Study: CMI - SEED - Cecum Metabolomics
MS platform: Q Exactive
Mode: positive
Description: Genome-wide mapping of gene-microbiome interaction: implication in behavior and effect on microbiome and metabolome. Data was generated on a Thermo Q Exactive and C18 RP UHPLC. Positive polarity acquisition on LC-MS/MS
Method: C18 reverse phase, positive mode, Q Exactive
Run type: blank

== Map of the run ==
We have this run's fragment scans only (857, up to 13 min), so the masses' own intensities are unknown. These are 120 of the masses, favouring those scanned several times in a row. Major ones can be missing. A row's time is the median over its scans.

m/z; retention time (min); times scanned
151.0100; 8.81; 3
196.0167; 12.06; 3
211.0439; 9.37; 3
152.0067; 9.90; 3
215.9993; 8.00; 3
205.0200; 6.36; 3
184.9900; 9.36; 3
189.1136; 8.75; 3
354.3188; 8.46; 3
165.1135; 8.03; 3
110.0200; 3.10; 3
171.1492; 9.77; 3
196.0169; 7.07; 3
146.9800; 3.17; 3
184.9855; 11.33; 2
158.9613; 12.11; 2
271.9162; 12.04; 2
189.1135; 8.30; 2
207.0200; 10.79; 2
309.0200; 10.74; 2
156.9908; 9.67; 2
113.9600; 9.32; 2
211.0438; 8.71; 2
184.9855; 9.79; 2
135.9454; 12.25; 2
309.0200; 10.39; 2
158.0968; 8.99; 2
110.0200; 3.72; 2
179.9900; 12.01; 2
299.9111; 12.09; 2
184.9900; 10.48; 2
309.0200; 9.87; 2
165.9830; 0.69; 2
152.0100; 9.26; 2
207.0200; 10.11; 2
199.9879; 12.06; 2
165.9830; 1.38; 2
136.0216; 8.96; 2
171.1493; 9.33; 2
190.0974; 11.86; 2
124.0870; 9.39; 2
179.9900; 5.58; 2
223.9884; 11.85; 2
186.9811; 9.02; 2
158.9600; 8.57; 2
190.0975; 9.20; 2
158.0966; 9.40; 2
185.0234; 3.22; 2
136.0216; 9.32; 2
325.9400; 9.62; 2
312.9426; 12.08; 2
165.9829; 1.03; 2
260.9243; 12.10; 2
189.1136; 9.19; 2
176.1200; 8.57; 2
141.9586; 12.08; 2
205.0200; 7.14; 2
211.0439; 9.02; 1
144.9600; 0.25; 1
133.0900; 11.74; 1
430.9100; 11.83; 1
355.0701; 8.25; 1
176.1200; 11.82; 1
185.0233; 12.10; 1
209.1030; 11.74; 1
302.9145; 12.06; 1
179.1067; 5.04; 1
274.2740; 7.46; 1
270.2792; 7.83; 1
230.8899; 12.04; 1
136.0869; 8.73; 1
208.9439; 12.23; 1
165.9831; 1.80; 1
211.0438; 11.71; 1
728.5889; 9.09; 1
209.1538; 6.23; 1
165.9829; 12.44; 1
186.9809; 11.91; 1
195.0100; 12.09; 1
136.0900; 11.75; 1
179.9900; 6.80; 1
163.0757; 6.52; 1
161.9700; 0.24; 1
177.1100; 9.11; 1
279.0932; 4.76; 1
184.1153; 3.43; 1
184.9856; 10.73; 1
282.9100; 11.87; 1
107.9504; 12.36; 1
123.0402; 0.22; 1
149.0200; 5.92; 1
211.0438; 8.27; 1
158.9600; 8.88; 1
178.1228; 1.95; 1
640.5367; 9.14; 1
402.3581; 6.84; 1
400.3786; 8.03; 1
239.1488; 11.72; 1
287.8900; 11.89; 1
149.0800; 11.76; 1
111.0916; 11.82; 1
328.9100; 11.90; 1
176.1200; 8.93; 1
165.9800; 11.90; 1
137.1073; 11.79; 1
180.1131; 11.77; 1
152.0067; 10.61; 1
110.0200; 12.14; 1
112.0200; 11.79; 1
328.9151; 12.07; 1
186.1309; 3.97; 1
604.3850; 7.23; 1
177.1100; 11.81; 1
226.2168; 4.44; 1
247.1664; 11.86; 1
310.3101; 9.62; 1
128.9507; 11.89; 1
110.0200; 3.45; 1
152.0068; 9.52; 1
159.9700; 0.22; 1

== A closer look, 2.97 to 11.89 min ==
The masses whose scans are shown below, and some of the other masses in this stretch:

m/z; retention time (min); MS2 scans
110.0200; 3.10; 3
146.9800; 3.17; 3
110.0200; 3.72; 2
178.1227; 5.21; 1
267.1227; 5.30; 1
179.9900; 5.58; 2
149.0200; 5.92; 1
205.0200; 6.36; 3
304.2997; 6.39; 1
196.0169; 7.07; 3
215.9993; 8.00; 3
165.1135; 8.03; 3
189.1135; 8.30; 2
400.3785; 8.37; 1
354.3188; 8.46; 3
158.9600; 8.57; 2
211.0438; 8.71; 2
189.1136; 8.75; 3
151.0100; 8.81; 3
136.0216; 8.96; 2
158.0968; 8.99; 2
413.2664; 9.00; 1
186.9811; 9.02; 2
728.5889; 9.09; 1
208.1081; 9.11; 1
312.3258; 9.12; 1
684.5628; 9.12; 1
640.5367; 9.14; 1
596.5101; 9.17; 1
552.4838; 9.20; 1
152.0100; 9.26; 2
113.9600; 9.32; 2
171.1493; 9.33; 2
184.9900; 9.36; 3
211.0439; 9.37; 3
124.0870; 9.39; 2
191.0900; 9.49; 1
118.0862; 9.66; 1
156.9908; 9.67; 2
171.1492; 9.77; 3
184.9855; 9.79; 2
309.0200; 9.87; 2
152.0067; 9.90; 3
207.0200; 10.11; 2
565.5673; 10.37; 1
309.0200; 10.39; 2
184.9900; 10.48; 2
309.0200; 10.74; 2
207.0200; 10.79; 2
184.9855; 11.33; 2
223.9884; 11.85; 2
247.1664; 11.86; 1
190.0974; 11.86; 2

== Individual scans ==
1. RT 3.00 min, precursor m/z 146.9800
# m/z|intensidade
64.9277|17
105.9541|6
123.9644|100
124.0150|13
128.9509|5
Reads as inorganic or metal-containing ion. This scan alone may not settle the call. (p = 0.78)

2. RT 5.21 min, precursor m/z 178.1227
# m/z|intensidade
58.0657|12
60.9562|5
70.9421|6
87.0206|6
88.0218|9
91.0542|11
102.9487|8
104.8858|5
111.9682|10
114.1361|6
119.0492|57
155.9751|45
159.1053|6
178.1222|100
Ion formula C11H16NO+; adduct and structure open.

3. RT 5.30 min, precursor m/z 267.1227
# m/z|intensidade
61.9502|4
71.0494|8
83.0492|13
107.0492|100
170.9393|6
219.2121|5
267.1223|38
Ion formula C14H19O5+; adduct and structure open. This scan alone may not settle the call. (p = 0.97).
Annotated peaks: 71.0494: C4H7O+; 83.0492: C5H7O+; 107.0492: C7H7O+; 267.1223: C14H19O5+ (precursor)

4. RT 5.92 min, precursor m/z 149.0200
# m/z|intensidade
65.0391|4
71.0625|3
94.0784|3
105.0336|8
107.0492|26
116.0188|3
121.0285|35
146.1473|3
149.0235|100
No annotation.

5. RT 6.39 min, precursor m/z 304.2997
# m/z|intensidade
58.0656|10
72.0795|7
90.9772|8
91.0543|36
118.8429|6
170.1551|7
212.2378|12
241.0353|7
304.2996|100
Ion formula C21H38N+; adduct and structure open. (p = 0.98). Likely class: Benzene and substituted derivatives. This scan alone may not settle the call.
Annotated peaks: 58.0656: C3H8N+; 91.0543: C7H7+; 212.2378: C14H30N+ loss of C7H8; 304.2996: C21H38N+ (precursor)

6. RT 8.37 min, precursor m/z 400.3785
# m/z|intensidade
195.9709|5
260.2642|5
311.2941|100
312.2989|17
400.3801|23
Ion formula C24H50NO3+; adduct and structure open. (p = 0.91).
Annotated peaks: 311.2941: C20H39O2+ loss of C4H11NO; 400.3801: C24H50NO3+ (precursor)

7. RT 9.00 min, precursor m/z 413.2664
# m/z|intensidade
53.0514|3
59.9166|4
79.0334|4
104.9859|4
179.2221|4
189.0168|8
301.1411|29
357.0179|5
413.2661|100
Tentatively Dioctyl Phthalate, CCCCCCCCOC(=O)c1ccccc1C(=O)OCCCCCCCC or a related isomer (C24H38O4, [M+Na]+).

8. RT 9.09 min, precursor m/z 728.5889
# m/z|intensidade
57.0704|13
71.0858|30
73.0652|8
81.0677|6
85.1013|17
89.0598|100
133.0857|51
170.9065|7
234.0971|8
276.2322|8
C38H82NO11+; most likely C38H78O11 as [M+NH4]+. No structure assigned. (p = 0.91). Likely class: Organooxygen compounds.
Ranked candidates for C38H78O11 [M+NH4]+: CCCCCCCCCCCCCCCCCCOCCOCCOCCOCCOCCOCCOCCOCCOCCOCCO: 0.52; none of these: 0.48
Annotated peaks: 57.0704: C4H9+; 71.0858: C5H11+; 73.0652: C4H9O+; 85.1013: C6H13+; 234.0971: C9H16NO6+; 276.2322: C18H30NO+

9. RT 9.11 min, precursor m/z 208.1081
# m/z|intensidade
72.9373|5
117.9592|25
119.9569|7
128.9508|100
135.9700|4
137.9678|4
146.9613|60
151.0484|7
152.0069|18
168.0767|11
Best ion formula, uncertain: C10H14N3O2+. Another ion of the same compound would help confirm this. Much of the strong signal is not assigned to this ion.

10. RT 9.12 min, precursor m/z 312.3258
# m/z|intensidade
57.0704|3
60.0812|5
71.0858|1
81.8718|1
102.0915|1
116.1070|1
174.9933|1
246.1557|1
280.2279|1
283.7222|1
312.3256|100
C20H42NO+; most likely C20H41NO as [M+H]+. No structure assigned. (p = 0.84).
Annotated peaks: 57.0704: C4H9+; 60.0812: C3H10N+; 71.0858: C5H11+; 102.0915: C5H12NO+; 116.1070: C6H14NO+; 312.3256: C20H42NO+ (precursor)

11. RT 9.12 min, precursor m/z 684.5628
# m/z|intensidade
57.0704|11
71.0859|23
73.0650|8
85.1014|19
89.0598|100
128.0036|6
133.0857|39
Tentatively CCCCCCCCCCCCCCCCCCOCCOCCOCCOCCOCCOCCOCCOCCOCCO or a related isomer (C36H74O10, [M+NH4]+). (p = 0.67). Likely class: Organooxygen compounds.
Annotated peaks: 57.0704: C4H9+; 71.0859: C5H11+; 73.0650: C4H9O+; 85.1014: C6H13+

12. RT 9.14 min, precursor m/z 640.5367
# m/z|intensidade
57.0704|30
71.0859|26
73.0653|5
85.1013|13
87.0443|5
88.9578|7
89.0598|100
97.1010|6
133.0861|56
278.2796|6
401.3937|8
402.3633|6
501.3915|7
Tentatively CCCCCCCCCCCCCCCCCCOCCOCCOCCOCCOCCOCCOCCOCCO or a related isomer (C34H70O9, [M+NH4]+). (p = 0.61).
Annotated peaks: 57.0704: C4H9+; 71.0859: C5H11+; 73.0653: C4H9O+; 85.1013: C6H13+; 87.0443: C4H7O2+; 97.1010: C7H13+

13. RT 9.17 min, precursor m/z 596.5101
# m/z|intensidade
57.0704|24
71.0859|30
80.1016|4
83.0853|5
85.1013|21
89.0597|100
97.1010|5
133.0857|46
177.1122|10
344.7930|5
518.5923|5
C32H70NO8+; most likely C32H66O8 as [M+NH4]+. No structure assigned. (p = 0.85). Likely class: Organooxygen compounds.
Ranked candidates for C32H66O8 [M+NH4]+: CCCCCCCCCCCCCCCCCCOCCOCCOCCOCCOCCOCCOCCO: 0.49; none of these: 0.51
Annotated peaks: 57.0704: C4H9+; 71.0859: C5H11+; 83.0853: C6H11+; 85.1013: C6H13+; 97.1010: C7H13+

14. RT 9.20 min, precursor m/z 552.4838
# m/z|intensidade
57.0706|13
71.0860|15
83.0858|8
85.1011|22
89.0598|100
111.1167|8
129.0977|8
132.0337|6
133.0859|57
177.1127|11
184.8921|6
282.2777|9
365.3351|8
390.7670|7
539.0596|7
Tentatively CCCCCCCCCCCCCCCCCCOCCOCCOCCOCCOCCOCCO or a related isomer (C30H62O7, [M+NH4]+). (p = 0.63). Likely class: Organooxygen compounds.
Annotated peaks: 57.0706: C4H9+; 71.0860: C5H11+; 83.0858: C6H11+; 85.1011: C6H13+; 111.1167: C8H15+; 282.2777: C18H36NO+

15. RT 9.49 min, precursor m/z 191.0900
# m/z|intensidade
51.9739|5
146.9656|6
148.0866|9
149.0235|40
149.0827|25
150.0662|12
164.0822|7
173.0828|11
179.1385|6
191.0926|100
Best ion formula, uncertain: C9H11N4O+. (p = 0.85).
Annotated peaks: 148.0866: C8H10N3+ loss of HNCO; 149.0827: C7H9N4+ loss of C2H2O; 150.0662: C7H8N3O+ loss of C2H3N; 164.0822: C8H10N3O+ loss of HCN; 173.0828: C9H9N4+ loss of H2O; 191.0926: C9H11N4O+ (precursor)

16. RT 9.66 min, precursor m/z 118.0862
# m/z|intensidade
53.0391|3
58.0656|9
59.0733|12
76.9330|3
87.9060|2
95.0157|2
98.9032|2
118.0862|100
Ion formula C5H12NO2+; adduct and structure open. (p = 1.00). Likely class: Carboxylic acids and derivatives.
Annotated peaks: 53.0391: C4H5+; 58.0656: C3H8N+ loss of C2H4O2; 118.0862: C5H12NO2+ (precursor)

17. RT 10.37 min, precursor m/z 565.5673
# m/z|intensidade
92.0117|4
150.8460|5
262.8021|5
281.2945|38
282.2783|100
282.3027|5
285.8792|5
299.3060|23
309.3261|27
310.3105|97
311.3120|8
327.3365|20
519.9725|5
[M+H]+ of C36H72N2O2; probably N-[2-(hexadecanoylamino)ethyl]octadecanamide, CCCCCCCCCCCCCCCCCC(=O)NCCNC(=O)CCCCCCCCCCCCCCC or a near isomer. (p = 0.73).
Annotated peaks: 281.2945: C18H37N2+; 282.2783: C18H36NO+; 299.3060: C18H39N2O+; 309.3261: C20H41N2+; 310.3105: C20H40NO+; 327.3365: C20H43N2O+

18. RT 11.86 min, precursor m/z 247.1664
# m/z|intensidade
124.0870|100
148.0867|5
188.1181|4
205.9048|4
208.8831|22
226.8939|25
Ion formula C12H19N6+; adduct and structure open. Another ion of the same compound would help confirm this. (p = 0.93).
Annotated peaks: 124.0870: C6H10N3+; 148.0867: C8H10N3+ loss of C4H9N3; 188.1181: C11H14N3+ loss of CH5N3

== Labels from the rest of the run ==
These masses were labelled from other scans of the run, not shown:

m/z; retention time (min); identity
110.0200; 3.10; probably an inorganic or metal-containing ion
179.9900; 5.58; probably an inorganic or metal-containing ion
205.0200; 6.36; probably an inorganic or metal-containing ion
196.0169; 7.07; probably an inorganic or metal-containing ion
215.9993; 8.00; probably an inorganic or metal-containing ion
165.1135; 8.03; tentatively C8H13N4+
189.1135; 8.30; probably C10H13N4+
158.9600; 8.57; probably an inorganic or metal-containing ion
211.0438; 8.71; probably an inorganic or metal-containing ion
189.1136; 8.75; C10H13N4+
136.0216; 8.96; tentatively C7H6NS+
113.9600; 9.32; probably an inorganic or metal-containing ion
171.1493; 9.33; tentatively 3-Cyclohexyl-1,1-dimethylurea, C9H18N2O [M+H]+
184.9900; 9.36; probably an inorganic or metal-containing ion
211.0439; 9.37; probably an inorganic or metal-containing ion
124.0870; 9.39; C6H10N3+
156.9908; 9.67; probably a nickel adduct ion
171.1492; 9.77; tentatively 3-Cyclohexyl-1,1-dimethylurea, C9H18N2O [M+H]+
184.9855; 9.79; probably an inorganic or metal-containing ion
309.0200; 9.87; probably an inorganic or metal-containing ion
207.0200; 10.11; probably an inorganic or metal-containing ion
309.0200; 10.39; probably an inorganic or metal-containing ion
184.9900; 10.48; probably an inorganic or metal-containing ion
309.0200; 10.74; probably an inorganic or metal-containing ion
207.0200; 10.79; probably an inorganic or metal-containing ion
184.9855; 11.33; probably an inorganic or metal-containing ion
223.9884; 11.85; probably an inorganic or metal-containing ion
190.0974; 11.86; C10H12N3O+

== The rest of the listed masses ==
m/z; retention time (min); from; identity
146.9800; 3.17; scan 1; probably an inorganic or metal-containing ion
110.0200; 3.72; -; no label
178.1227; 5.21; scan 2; probably C11H16NO+
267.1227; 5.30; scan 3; probably C14H19O5+
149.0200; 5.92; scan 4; no label
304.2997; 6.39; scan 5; probably C21H38N+
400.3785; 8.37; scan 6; C24H50NO3+
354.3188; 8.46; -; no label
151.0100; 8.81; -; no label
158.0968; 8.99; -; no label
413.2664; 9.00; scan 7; tentatively Dioctyl Phthalate or an isomer, C24H38O4 [M+Na]+, usually a lab contaminant
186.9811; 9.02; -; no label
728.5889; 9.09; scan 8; probably C38H78O11 [M+NH4]+
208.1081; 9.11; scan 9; tentatively C10H14N3O2+ (the spectrum may be mixed)
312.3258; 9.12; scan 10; probably C20H41NO [M+H]+
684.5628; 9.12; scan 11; tentatively CCCCCCCCCCCCCCCCCCOCCOCCOCCOCCOCCOCCOCCOCCOCCO or an isomer, C36H74O10 [M+NH4]+, usually a lab contaminant
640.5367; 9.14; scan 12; tentatively CCCCCCCCCCCCCCCCCCOCCOCCOCCOCCOCCOCCOCCOCCO or an isomer, C34H70O9 [M+NH4]+, usually a lab contaminant
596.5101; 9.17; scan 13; probably C32H66O8 [M+NH4]+
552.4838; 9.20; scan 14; tentatively CCCCCCCCCCCCCCCCCCOCCOCCOCCOCCOCCOCCO or an isomer, C30H62O7 [M+NH4]+, usually a lab contaminant
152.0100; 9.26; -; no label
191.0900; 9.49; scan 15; tentatively C9H11N4O+
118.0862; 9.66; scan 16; C5H12NO2+
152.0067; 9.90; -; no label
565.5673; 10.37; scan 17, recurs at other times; likely N-[2-(hexadecanoylamino)ethyl]octadecanamide or an isomer, C36H72N2O2 [M+H]+, usually a lab contaminant (perhaps background, or a peak's tail)
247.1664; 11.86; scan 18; probably C12H19N6+